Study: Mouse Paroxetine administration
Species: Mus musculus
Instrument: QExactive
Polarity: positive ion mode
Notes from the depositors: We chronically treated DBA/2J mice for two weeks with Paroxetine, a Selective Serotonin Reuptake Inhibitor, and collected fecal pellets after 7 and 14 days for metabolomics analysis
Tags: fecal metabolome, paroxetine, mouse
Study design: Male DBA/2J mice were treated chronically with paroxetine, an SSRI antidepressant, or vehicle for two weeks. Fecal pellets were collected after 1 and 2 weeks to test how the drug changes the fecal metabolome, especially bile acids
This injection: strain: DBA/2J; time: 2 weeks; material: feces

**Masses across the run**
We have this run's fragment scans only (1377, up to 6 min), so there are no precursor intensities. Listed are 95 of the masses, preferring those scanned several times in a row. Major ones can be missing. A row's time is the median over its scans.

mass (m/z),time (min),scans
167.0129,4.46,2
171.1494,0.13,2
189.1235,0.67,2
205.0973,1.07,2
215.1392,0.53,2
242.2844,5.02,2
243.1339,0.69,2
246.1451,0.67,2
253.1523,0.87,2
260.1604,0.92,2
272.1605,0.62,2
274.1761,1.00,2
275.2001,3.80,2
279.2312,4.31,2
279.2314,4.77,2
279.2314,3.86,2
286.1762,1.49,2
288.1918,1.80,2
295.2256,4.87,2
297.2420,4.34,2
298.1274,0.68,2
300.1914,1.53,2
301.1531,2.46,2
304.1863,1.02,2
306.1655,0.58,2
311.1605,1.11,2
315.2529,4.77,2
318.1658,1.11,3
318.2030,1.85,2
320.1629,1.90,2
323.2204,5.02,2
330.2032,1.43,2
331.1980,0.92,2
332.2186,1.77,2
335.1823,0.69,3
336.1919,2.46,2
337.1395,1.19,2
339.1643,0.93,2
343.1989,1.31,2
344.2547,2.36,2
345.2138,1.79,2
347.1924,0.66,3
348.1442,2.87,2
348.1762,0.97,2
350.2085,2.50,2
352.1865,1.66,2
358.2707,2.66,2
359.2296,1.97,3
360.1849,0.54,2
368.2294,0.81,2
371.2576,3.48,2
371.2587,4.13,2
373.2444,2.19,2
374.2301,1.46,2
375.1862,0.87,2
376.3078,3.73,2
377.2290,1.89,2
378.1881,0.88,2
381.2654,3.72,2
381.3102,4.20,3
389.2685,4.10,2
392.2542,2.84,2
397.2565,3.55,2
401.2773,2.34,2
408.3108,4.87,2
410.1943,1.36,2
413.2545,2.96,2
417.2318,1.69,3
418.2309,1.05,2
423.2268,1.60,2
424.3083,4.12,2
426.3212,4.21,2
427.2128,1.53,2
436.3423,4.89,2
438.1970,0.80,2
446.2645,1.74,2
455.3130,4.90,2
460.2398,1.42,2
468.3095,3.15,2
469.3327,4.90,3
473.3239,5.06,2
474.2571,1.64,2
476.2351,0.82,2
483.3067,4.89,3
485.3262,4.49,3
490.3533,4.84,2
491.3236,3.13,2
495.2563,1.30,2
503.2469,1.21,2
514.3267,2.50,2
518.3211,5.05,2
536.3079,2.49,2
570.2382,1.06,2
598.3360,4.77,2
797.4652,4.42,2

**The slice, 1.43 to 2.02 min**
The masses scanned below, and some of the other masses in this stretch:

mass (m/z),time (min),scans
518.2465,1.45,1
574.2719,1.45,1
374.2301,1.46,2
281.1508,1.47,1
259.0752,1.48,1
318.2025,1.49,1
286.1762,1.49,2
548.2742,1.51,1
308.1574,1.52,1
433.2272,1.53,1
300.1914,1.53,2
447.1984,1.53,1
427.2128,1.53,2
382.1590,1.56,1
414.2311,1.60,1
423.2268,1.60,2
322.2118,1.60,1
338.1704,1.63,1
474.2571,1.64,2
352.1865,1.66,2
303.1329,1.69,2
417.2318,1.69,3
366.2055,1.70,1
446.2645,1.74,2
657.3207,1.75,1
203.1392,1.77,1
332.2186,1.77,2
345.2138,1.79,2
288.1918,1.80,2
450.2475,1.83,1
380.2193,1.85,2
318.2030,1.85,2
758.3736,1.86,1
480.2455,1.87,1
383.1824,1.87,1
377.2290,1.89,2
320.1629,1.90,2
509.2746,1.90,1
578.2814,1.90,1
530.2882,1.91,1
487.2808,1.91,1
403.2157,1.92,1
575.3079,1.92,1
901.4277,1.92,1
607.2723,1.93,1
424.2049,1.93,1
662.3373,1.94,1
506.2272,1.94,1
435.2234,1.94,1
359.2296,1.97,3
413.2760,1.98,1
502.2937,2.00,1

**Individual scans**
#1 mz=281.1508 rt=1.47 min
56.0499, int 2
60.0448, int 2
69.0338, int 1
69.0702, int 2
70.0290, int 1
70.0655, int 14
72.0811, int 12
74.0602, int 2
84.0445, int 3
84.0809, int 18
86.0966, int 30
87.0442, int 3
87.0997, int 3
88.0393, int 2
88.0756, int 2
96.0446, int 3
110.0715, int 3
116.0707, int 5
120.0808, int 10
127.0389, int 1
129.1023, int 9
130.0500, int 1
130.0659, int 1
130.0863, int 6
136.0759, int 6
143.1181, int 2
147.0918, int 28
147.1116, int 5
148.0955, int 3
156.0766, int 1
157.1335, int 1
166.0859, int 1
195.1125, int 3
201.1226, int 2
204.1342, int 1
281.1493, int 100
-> Best ion formula, uncertain: C14H21N2O4+. (p = 0.82).
Peak assignments:
- 56.0499: C3H6N+
- 60.0448: C2H6NO+
- 69.0338: C4H5O+
- 69.0702: C5H9+
- 70.0655: C4H8N+
- 72.0811: C4H10N+
- 74.0602: C3H8NO+
- 84.0445: C4H6NO+
- 84.0809: C5H10N+
- 86.0966: C5H12N+
- 87.0442: C4H7O2+
- 88.0393: C3H6NO2+
- 88.0756: C4H10NO+
- 96.0446: C5H6NO+
- 116.0707: C5H10NO2+
- 127.0389: C6H7O3+
- 130.0500: C5H8NO3+
- 130.0659: C9H8N+
- 130.0863: C6H12NO2+
- 136.0759: C8H10NO+
- 143.1181: C7H15N2O+
- 147.0918: C9H11N2+
- 157.1335: C8H17N2O+
- 166.0859: C9H12NO2+
- 195.1125: C10H15N2O2+ (loss of C4H6O2)
- 201.1226: C9H17N2O3+ (loss of C5H4O)
- 281.1493: C14H21N2O4+ (precursor)

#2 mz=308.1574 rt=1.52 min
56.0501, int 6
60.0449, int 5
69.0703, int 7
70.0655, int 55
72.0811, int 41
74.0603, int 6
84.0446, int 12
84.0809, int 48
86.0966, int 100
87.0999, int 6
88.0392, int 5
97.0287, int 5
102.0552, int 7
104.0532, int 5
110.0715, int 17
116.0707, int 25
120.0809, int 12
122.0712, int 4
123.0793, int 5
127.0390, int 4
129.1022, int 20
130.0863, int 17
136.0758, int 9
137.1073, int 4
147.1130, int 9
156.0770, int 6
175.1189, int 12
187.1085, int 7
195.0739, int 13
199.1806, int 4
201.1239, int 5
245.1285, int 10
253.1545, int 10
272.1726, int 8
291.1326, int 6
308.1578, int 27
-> Best ion formula, uncertain: C13H23N3NaO4+. This spectrum alone may not be enough to confirm it. (p = 0.51).
Peak assignments:
- 56.0501: C3H6N+
- 60.0449: C2H6NO+
- 69.0703: C5H9+
- 70.0655: C4H8N+
- 72.0811: C4H10N+
- 74.0603: C3H8NO+
- 84.0446: C4H6NO+
- 84.0809: C5H10N+
- 86.0966: C5H12N+
- 88.0392: C3H6NO2+
- 97.0287: C5H5O2+
- 102.0552: C4H8NO2+
- 110.0715: C5H8N3+
- 116.0707: C5H10NO2+
- 127.0390: C6H7O3+
- 130.0863: C6H12NO2+
- 136.0758: C8H10NO+
- 147.1130: C6H15N2O2+
- 156.0770: C6H10N3O2+
- 195.0739: C7H12N2NaO3+
- 201.1239: C9H17N2O3+
- 253.1545: C13H21N2O3+ (loss of H2NNaO)
- 291.1326: C13H20N2NaO4+ (loss of NH3)
- 308.1578: C13H23N3NaO4+ (precursor)

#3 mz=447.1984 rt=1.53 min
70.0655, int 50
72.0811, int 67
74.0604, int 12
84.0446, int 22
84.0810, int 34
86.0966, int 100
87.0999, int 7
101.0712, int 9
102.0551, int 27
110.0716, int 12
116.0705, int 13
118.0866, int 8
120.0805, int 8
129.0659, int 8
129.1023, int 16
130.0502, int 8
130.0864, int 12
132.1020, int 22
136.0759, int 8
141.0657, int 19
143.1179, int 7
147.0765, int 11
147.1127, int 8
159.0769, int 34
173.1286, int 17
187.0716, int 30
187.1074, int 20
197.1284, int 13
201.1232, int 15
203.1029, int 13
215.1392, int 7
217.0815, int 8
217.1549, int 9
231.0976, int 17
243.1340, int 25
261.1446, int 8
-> Best ion formula, uncertain: C19H31N2O10+. This spectrum alone may not be enough to confirm it. (p = 0.67).
Peak assignments:
- 70.0655: C4H8N+
- 72.0811: C4H10N+
- 74.0604: C3H8NO+
- 84.0446: C4H6NO+
- 84.0810: C5H10N+
- 86.0966: C5H12N+
- 101.0712: C4H9N2O+
- 102.0551: C4H8NO2+
- 116.0705: C5H10NO2+
- 118.0866: C5H12NO2+
- 129.0659: C5H9N2O2+
- 130.0502: C5H8NO3+
- 130.0864: C6H12NO2+
- 132.1020: C6H14NO2+
- 136.0759: C8H10NO+
- 141.0657: C6H9N2O2+
- 143.1179: C7H15N2O+
- 147.0765: C5H11N2O3+
- 147.1127: C6H15N2O2+
- 159.0769: C6H11N2O3+
- 173.1286: C8H17N2O2+
- 187.0716: C7H11N2O4+
- 187.1074: C8H15N2O3+
- 197.1284: C10H17N2O2+
- 201.1232: C9H17N2O3+
- 203.1029: C8H15N2O4+
- 215.1392: C10H19N2O3+
- 217.0815: C8H13N2O5+
- 217.1549: C10H21N2O3+
- 231.0976: C9H15N2O5+
- 243.1340: C11H19N2O4+
- 261.1446: C11H21N2O5+

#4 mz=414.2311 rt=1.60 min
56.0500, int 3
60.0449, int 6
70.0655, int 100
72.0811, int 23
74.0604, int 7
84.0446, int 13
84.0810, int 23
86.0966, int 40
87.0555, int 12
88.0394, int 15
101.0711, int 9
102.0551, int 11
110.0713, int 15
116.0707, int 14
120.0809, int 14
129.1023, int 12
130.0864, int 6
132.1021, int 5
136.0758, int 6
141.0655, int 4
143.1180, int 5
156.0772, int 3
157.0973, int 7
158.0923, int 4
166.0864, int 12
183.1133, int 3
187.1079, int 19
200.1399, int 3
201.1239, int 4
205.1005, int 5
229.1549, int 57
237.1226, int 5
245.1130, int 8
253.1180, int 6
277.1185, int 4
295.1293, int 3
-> Low-mass fragments fit 116.0707 C5H10NO2+, 110.0713 C5H8N3+, 102.0551 C4H8NO2+, 101.0711 C4H9N2O+, 88.0394 C3H6NO2+, 87.0555 C3H7N2O+, 86.0966 C5H12N+, 84.0810 C5H10N+, 84.0446 C4H6NO+, 74.0604 C3H8NO+, 72.0811 C4H10N+, 70.0655 C4H8N+, 60.0449 C2H6NO+. Often a marker: 110.0713 (histidine immonium), 86.0966 (leucine or isoleucine immonium), 84.0810 (lysine or pipecolate immonium); isomers are possible. No formula scored well. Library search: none.

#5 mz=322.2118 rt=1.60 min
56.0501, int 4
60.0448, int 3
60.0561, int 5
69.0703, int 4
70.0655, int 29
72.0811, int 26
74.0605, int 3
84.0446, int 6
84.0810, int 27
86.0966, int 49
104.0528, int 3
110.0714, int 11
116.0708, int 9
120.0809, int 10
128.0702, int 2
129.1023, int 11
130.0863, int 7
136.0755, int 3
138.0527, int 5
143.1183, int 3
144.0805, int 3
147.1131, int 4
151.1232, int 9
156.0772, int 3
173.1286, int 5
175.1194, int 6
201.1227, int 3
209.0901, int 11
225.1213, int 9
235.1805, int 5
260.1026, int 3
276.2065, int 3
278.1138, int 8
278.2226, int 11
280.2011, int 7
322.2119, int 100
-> C17H28N3O3+; most likely C17H27N3O3 as [M+H]+. No structure assigned. (p = 0.72).
Peak assignments:
- 56.0501: C3H6N+
- 60.0448: C2H6NO+
- 69.0703: C5H9+
- 70.0655: C4H8N+
- 72.0811: C4H10N+
- 74.0605: C3H8NO+
- 84.0446: C4H6NO+
- 84.0810: C5H10N+
- 86.0966: C5H12N+
- 110.0714: C5H8N3+
- 116.0708: C5H10NO2+
- 128.0702: C6H10NO2+
- 130.0863: C6H12NO2+
- 136.0755: C8H10NO+
- 143.1183: C7H15N2O+
- 144.0805: C10H10N+
- 147.1131: C6H15N2O2+
- 151.1232: C9H15N2+
- 156.0772: C6H10N3O2+
- 173.1286: C8H17N2O2+
- 201.1227: C9H17N2O3+
- 235.1805: C14H23N2O+ (loss of C3H5NO2)
- 276.2065: C16H26N3O+ (loss of CH2O2)
- 278.2226: C16H28N3O+ (loss of CO2)
- 280.2011: C15H26N3O2+ (loss of C2H2O)
- 322.2119: C17H28N3O3+ (precursor)

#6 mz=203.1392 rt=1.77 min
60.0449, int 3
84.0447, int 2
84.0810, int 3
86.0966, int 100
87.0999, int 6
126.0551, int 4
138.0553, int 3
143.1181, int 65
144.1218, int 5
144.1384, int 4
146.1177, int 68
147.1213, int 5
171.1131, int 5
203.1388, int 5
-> Tentatively methyl (2S)-2-[(2-aminoacetyl)amino]-4-methylpentanoate, COC(=O)C(CC(C)C)NC(=O)CN or a related isomer (C9H18N2O3, [M+H]+). (p = 0.65). Class: Carboxylic acids and derivatives.
Peak assignments:
- 86.0966: C5H12N+
- 143.1181: C7H15N2O+ (loss of C2H4O2)
- 144.1384: C8H18NO+ (loss of CHNO2)
- 146.1177: C7H16NO2+ (loss of C2H3NO)
- 171.1131: C8H15N2O2+ (loss of CH4O)
- 203.1388: C9H19N2O3+ (precursor)

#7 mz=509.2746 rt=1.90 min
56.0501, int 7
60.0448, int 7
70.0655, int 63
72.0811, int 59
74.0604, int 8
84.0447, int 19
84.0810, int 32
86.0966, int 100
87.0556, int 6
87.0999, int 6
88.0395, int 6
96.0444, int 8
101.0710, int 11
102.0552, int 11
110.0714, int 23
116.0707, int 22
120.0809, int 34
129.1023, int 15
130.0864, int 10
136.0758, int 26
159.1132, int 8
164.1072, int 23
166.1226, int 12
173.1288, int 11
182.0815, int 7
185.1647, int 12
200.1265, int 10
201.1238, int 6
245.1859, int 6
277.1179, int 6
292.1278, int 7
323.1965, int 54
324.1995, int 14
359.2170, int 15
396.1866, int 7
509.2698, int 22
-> Low-mass fragments fit 159.1132 C7H15N2O2+, 116.0707 C5H10NO2+, 102.0552 C4H8NO2+, 101.0710 C4H9N2O+, 88.0395 C3H6NO2+, 87.0556 C3H7N2O+, 86.0966 C5H12N+, 84.0810 C5H10N+, 84.0447 C4H6NO+, 74.0604 C3H8NO+, 72.0811 C4H10N+, 70.0655 C4H8N+, 60.0448 C2H6NO+, 56.0501 C3H6N+. Often a marker: 86.0966 (leucine or isoleucine immonium), 84.0810 (lysine or pipecolate immonium), 84.0447 (glutamate or glutamine fragment); isomers are possible. No formula scored well. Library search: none.

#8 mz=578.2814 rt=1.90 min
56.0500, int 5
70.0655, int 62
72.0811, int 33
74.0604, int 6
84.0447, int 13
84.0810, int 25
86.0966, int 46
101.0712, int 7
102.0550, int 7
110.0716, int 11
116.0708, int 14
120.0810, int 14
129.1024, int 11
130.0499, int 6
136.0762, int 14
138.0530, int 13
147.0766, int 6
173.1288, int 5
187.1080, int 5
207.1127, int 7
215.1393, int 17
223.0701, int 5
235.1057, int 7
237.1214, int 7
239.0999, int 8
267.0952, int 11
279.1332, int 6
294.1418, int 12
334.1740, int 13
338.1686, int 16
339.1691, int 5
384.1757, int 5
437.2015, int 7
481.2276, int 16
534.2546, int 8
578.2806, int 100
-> C25H41N5NaO9+; most likely C25H41N5O9 as [M+Na]+. No structure assigned. (p = 0.89).
Peak assignments:
- 56.0500: C3H6N+
- 70.0655: C4H8N+
- 72.0811: C4H10N+
- 74.0604: C3H8NO+
- 84.0447: C4H6NO+
- 84.0810: C5H10N+
- 86.0966: C5H12N+
- 101.0712: C4H9N2O+
- 102.0550: C4H8NO2+
- 110.0716: C5H8N3+
- 116.0708: C5H10NO2+
- 130.0499: C5H8NO3+
- 136.0762: C8H10NO+
- 138.0530: C5H9NNaO2+
- 147.0766: C5H11N2O3+
- 173.1288: C8H17N2O2+
- 187.1080: C8H15N2O3+
- 207.1127: C11H15N2O2+
- 215.1393: C10H19N2O3+
- 235.1057: C10H16N2NaO3+
- 237.1214: C10H18N2NaO3+
- 578.2806: C25H41N5NaO9+ (precursor)

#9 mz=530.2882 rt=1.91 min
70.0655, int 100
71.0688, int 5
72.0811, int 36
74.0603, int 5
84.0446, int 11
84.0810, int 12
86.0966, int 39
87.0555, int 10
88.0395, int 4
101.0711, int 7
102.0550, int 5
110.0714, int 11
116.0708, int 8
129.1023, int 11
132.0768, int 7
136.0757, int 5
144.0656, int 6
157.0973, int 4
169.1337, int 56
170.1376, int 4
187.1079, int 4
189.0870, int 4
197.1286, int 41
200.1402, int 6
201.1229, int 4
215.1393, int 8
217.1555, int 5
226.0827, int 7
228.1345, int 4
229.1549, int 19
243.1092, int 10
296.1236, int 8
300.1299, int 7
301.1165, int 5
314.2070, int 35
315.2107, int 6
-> Low-mass fragments fit 144.0656 C6H10NO3+, 116.0708 C5H10NO2+, 101.0711 C4H9N2O+, 87.0555 C3H7N2O+, 86.0966 C5H12N+, 84.0810 C5H10N+, 84.0446 C4H6NO+, 72.0811 C4H10N+, 70.0655 C4H8N+. Often a marker: 86.0966 (leucine or isoleucine immonium), 70.0655 (proline immonium); isomers are possible. No formula scored well. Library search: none.

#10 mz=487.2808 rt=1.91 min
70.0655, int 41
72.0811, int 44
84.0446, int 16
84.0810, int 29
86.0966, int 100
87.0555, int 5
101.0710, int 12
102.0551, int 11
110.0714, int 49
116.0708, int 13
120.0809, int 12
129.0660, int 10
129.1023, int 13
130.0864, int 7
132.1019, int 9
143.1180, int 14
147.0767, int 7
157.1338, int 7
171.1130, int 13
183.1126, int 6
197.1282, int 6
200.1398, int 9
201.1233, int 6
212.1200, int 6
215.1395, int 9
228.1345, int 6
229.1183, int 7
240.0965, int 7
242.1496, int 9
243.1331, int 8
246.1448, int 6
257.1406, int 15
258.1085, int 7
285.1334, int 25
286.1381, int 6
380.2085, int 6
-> Low-mass fragments fit 157.1338 C8H17N2O+, 147.0767 C5H11N2O3+, 129.0660 C5H9N2O2+, 116.0708 C5H10NO2+, 102.0551 C4H8NO2+, 101.0710 C4H9N2O+, 87.0555 C3H7N2O+, 86.0966 C5H12N+, 84.0810 C5H10N+, 84.0446 C4H6NO+, 72.0811 C4H10N+, 70.0655 C4H8N+. Often a marker: 86.0966 (leucine or isoleucine immonium), 84.0810 (lysine or pipecolate immonium), 84.0446 (glutamate or glutamine fragment); isomers are possible. No formula scored well. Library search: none.

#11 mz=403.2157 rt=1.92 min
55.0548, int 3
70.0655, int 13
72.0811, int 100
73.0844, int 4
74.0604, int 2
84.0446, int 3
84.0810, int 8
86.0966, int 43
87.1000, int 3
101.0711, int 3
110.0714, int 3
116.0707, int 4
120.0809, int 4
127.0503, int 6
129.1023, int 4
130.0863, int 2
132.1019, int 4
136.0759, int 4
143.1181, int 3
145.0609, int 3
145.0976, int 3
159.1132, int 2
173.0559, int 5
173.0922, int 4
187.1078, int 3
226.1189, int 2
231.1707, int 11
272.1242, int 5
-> Low-mass fragments fit 173.0559 C6H9N2O4+, 127.0503 C5H7N2O2+, 86.0966 C5H12N+, 84.0810 C5H10N+, 72.0811 C4H10N+, 70.0655 C4H8N+. Often a marker: 86.0966 (leucine or isoleucine immonium); isomers are possible. No formula scored well. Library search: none.

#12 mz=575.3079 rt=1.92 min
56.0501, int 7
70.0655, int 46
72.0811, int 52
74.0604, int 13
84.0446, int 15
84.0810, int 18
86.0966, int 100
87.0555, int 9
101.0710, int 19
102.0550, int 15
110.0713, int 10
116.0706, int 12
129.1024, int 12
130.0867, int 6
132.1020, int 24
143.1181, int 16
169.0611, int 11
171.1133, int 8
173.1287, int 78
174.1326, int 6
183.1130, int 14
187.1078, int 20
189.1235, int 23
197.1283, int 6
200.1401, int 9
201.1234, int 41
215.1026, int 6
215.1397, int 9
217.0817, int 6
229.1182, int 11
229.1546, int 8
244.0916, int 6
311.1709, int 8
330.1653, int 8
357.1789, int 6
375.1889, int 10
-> Low-mass fragments fit 169.0611 C7H9N2O3+, 130.0867 C6H12NO2+, 116.0706 C5H10NO2+, 110.0713 C5H8N3+, 102.0550 C4H8NO2+, 101.0710 C4H9N2O+, 87.0555 C3H7N2O+, 86.0966 C5H12N+, 84.0810 C5H10N+, 84.0446 C4H6NO+, 74.0604 C3H8NO+, 72.0811 C4H10N+, 70.0655 C4H8N+, 56.0501 C3H6N+. Often a marker: 86.0966 (leucine or isoleucine immonium), 84.0810 (lysine or pipecolate immonium), 70.0655 (proline immonium); isomers are possible. No formula scored well. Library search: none.

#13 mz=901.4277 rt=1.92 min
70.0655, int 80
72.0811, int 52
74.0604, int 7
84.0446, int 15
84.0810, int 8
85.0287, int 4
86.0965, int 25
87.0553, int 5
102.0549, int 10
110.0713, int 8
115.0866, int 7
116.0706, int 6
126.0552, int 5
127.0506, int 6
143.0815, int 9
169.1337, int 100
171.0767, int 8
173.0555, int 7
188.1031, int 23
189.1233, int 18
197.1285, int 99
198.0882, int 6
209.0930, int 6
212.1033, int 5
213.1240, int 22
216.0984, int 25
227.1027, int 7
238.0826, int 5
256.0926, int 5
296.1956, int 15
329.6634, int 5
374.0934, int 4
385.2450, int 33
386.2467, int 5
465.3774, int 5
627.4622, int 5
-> Best ion formula, uncertain: C37H61N10O16+. (p = 0.57).
Peak assignments:
- 70.0655: C4H8N+
- 72.0811: C4H10N+
- 74.0604: C3H8NO+
- 84.0446: C4H6NO+
- 84.0810: C5H10N+
- 85.0287: C4H5O2+
- 86.0965: C5H12N+
- 87.0553: C3H7N2O+
- 102.0549: C4H8NO2+
- 110.0713: C5H8N3+
- 115.0866: C5H11N2O+
- 116.0706: C5H10NO2+
- 126.0552: C6H8NO2+
- 127.0506: C5H7N2O2+
- 143.0815: C6H11N2O2+
- 169.1337: C9H17N2O+
- 171.0767: C7H11N2O3+
- 173.0555: C6H9N2O4+
- 188.1031: C7H14N3O3+
- 189.1233: C8H17N2O3+
- 197.1285: C10H17N2O2+
- 198.0882: C8H12N3O3+
- 209.0930: C10H13N2O3+
- 212.1033: C9H14N3O3+
- 213.1240: C10H17N2O3+
- 227.1027: C10H15N2O4+
- 256.0926: C10H14N3O5+

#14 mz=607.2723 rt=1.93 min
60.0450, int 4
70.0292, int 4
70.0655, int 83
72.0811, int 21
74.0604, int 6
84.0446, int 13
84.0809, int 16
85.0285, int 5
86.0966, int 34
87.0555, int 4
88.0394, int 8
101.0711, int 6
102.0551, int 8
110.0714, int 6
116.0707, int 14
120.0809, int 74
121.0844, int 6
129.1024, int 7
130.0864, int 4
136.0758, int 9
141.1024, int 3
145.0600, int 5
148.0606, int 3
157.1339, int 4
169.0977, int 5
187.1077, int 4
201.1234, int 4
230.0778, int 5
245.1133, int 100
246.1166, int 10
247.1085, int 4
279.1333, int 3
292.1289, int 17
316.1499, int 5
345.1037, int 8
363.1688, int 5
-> Low-mass fragments fit 116.0707 C5H10NO2+, 102.0551 C4H8NO2+, 101.0711 C4H9N2O+, 88.0394 C3H6NO2+, 86.0966 C5H12N+, 84.0809 C5H10N+, 84.0446 C4H6NO+, 74.0604 C3H8NO+, 72.0811 C4H10N+, 70.0655 C4H8N+. Often a marker: 86.0966 (leucine or isoleucine immonium), 84.0809 (lysine or pipecolate immonium), 70.0655 (proline immonium); isomers are possible. No formula scored well. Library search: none.

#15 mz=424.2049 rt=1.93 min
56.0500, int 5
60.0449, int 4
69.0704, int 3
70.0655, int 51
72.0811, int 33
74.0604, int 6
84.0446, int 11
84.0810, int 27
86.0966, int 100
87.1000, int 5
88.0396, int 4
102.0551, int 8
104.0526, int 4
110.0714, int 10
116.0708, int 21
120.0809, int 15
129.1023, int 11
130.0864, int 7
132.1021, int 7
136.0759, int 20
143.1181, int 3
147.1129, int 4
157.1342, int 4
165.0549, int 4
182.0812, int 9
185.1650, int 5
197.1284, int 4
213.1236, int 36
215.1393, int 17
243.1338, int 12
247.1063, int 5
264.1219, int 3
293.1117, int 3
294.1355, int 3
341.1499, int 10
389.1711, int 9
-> Tentatively Glu-Leu-Tyr, CC(C)CC(NC(=O)C(N)CCC(=O)O)C(=O)NC(Cc1ccc(O)cc1)C(=O)O or a related isomer (C20H29N3O7, [M+H]+). (p = 0.52). Class: Polypeptides.
Chance of each structure for C20H29N3O7 [M+H]+:
- Glu-Leu-Tyr, CC(C)CC(NC(=O)C(N)CCC(=O)O)C(=O)NC(Cc1ccc(O)cc1)C(=O)O 0.07
- Leu-Glu-Tyr, CC(C)CC(N)C(=O)NC(CCC(=O)O)C(=O)NC(Cc1ccc(O)cc1)C(=O)O 0.05
- Glu-Ile-Tyr, CCC(C)C(NC(=O)C(N)CCC(=O)O)C(=O)NC(Cc1ccc(O)cc1)C(=O)O 0.04
- Ile-Glu-Tyr, CCC(C)C(N)C(=O)NC(CCC(=O)O)C(=O)NC(Cc1ccc(O)cc1)C(=O)O 0.03
- not listed 0.81
Peak assignments:
- 56.0500: C3H6N+
- 70.0655: C4H8N+
- 72.0811: C4H10N+
- 74.0604: C3H8NO+
- 84.0446: C4H6NO+
- 84.0810: C5H10N+
- 86.0966: C5H12N+
- 88.0396: C3H6NO2+
- 102.0551: C4H8NO2+
- 110.0714: C5H8N3+
- 116.0708: C5H10NO2+
- 130.0864: C6H12NO2+
- 132.1021: C6H14NO2+
- 136.0759: C8H10NO+
- 157.1342: C8H17N2O+
- 182.0812: C9H12NO3+
- 185.1650: C10H21N2O+
- 213.1236: C10H17N2O3+
- 215.1393: C10H19N2O3+
- 243.1338: C11H19N2O4+
- 341.1499: C19H21N2O4+
- 389.1711: C20H25N2O6+ (loss of H2O + NH3)

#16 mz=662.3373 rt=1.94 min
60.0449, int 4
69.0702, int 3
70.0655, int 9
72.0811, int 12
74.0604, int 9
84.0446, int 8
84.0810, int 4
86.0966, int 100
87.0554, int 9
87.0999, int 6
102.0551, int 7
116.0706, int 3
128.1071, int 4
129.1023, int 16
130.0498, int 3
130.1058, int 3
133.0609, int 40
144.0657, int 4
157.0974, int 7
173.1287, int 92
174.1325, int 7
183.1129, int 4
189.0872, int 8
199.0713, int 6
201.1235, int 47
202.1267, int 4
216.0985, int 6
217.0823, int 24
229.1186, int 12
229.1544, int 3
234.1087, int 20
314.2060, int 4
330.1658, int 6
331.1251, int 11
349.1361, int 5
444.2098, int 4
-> C27H48N7O12+; most likely C27H47N7O12 as [M+H]+. No structure assigned. (p = 0.88).
Peak assignments:
- 60.0449: C2H6NO+
- 70.0655: C4H8N+
- 72.0811: C4H10N+
- 74.0604: C3H8NO+
- 84.0446: C4H6NO+
- 84.0810: C5H10N+
- 86.0966: C5H12N+
- 87.0554: C3H7N2O+
- 102.0551: C4H8NO2+
- 128.1071: C7H14NO+
- 133.0609: C4H9N2O3+
- 157.0974: C7H13N2O2+
- 173.1287: C8H17N2O2+
- 189.0872: C7H13N2O4+
- 199.0713: C8H11N2O4+
- 201.1235: C9H17N2O3+

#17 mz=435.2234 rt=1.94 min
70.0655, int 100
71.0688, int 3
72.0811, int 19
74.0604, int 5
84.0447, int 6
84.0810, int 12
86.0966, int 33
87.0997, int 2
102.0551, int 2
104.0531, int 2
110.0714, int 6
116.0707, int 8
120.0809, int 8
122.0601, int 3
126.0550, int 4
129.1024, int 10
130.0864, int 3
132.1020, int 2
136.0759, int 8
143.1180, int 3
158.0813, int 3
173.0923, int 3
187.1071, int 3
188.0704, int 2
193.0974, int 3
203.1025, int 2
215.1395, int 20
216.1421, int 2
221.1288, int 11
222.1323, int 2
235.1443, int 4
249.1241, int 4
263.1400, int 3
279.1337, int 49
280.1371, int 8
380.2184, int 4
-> Best ion formula, uncertain: C19H32N4NaO6+. This ion alone may not settle the call. (p = 0.60).
Peak assignments:
- 70.0655: C4H8N+
- 72.0811: C4H10N+
- 74.0604: C3H8NO+
- 84.0447: C4H6NO+
- 84.0810: C5H10N+
- 86.0966: C5H12N+
- 110.0714: C5H8N3+
- 116.0707: C5H10NO2+
- 136.0759: C8H10NO+
- 215.1395: C10H19N2O3+
- 221.1288: C12H17N2O2+
- 235.1443: C13H19N2O2+
- 279.1337: C14H19N2O4+
- 380.2184: C19H30N3O5+ (loss of H2NNaO)

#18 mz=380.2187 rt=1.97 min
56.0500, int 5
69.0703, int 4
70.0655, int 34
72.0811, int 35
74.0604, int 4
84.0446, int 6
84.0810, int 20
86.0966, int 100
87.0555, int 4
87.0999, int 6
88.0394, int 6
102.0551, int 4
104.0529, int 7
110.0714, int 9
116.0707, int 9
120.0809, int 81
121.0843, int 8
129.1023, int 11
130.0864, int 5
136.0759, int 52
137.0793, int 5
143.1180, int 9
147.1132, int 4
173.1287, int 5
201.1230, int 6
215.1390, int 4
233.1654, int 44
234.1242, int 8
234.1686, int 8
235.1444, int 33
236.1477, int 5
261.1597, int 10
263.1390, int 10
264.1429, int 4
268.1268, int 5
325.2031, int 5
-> C19H30N3O5+; most likely C19H29N3O5 as [M+H]+. No structure assigned. (p = 0.98).
Chance of each structure for C19H29N3O5 [M+H]+:
- Ile-Phe-Thr, CCC(C)C(N)C(=O)NC(Cc1ccccc1)C(=O)NC(C(=O)O)C(C)O 0.11
- Leu-Phe-Thr, CC(C)CC(N)C(=O)NC(Cc1ccccc1)C(=O)NC(C(=O)O)C(C)O 0.10
- not listed 0.79
Peak assignments:
- 56.0500: C3H6N+
- 70.0655: C4H8N+
- 72.0811: C4H10N+
- 84.0446: C4H6NO+
- 84.0810: C5H10N+
- 86.0966: C5H12N+
- 87.0555: C3H7N2O+
- 88.0394: C3H6NO2+
- 102.0551: C4H8NO2+
- 110.0714: C5H8N3+
- 116.0707: C5H10NO2+
- 130.0864: C6H12NO2+
- 136.0759: C8H10NO+
- 143.1180: C7H15N2O+
- 173.1287: C8H17N2O2+
- 201.1230: C9H17N2O3+
- 215.1390: C10H19N2O3+
- 233.1654: C14H21N2O+
- 234.1242: C12H16N3O2+
- 235.1444: C13H19N2O2+
- 261.1597: C15H21N2O2+
- 263.1390: C14H19N2O3+
- 325.2031: C18H29O5+ (loss of CHN3)

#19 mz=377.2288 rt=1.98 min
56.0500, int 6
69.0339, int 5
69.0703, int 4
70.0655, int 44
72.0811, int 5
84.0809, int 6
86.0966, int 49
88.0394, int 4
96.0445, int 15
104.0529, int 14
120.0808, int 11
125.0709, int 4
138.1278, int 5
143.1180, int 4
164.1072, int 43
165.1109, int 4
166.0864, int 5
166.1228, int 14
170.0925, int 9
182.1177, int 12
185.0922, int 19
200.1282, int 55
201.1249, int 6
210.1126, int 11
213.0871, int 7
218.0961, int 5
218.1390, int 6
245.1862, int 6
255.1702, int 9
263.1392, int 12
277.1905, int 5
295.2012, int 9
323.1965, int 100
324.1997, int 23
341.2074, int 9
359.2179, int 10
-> C17H33N2O7+; most likely C17H32N2O7 as [M+H]+. No structure assigned. (p = 0.88).
Peak assignments:
- 56.0500: C3H6N+
- 69.0339: C4H5O+
- 69.0703: C5H9+
- 70.0655: C4H8N+
- 72.0811: C4H10N+
- 84.0809: C5H10N+
- 86.0966: C5H12N+
- 88.0394: C3H6NO2+
- 96.0445: C5H6NO+
- 125.0709: C6H9N2O+
- 138.1278: C9H16N+
- 143.1180: C7H15N2O+
- 164.1072: C10H14NO+
- 166.0864: C9H12NO2+
- 166.1228: C10H16NO+
- 182.1177: C10H16NO2+
- 185.0922: C8H13N2O3+
- 200.1282: C10H18NO3+
- 218.1390: C10H20NO4+
- 245.1862: C12H25N2O3+
- 255.1702: C13H23N2O3+
- 263.1392: C14H19N2O3+
- 277.1905: C16H25N2O2+
- 295.2012: C16H27N2O3+
- 323.1965: C17H27N2O4+ (loss of 3 H2O)
- 341.2074: C17H29N2O5+ (loss of 2 H2O)
- 359.2179: C17H31N2O6+ (loss of H2O)

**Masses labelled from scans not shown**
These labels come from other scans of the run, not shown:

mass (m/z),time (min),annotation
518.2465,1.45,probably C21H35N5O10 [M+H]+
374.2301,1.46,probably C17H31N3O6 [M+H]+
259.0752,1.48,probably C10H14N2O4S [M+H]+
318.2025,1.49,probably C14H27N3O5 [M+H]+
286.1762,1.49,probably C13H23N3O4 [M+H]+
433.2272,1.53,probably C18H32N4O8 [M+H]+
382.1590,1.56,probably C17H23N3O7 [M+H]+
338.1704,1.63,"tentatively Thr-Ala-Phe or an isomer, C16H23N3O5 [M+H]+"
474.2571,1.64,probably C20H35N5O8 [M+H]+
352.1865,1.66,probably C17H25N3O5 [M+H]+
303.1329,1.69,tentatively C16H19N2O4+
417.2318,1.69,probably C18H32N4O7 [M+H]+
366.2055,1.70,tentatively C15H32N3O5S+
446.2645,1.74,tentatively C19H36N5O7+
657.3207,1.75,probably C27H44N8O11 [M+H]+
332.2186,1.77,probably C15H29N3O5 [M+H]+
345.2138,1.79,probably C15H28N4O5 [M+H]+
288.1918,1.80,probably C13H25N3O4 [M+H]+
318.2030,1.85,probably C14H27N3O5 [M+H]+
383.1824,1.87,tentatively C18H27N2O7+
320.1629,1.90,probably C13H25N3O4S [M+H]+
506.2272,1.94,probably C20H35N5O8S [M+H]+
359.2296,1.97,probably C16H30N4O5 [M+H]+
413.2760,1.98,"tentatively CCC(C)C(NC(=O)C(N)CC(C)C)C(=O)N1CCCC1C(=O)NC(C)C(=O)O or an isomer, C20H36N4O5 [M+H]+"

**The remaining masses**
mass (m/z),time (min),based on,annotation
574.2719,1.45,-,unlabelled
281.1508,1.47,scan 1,tentatively C14H21N2O4+
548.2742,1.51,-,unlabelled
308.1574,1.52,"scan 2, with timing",probably [M+Na]+ of the molecule that gives 286.1762 (C13H23N3O4)
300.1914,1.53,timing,probably [M+H-H2O]+ of the molecule that gives 318.2025 (C14H27N3O5)
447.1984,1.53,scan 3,tentatively C19H31N2O10+
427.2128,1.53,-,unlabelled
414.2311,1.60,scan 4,unlabelled
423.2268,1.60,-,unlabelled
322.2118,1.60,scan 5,probably C17H27N3O3 [M+H]+
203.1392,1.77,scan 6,"tentatively methyl (2S)-2-[(2-aminoacetyl)amino]-4-methylpentanoate or an isomer, C9H18N2O3 [M+H]+"
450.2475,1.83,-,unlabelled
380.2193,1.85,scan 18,probably C19H29N3O5 [M+H]+
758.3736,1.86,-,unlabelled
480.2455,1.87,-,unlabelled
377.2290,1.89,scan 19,probably C17H32N2O7 [M+H]+
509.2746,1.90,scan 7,unlabelled
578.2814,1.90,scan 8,probably C25H41N5O9 [M+Na]+
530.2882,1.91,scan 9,unlabelled
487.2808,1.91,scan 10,unlabelled
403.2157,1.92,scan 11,unlabelled
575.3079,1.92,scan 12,unlabelled
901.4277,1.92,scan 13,tentatively C37H61N10O16+
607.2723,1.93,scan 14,unlabelled
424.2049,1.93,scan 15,"tentatively Glu-Leu-Tyr or an isomer, C20H29N3O7 [M+H]+"
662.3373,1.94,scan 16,probably C27H47N7O12 [M+H]+
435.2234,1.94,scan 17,tentatively C19H32N4NaO6+
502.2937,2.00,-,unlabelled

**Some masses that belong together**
- At 1.49 min, 2 masses probably come from one molecule, C14H27N3O5: 318.2025 [M+H]+ and 300.1914 [M+H-H2O]+.
- At 1.49 min, 2 masses probably come from one molecule, C13H23N3O4: 286.1762 [M+H]+ and 308.1574 [M+Na]+.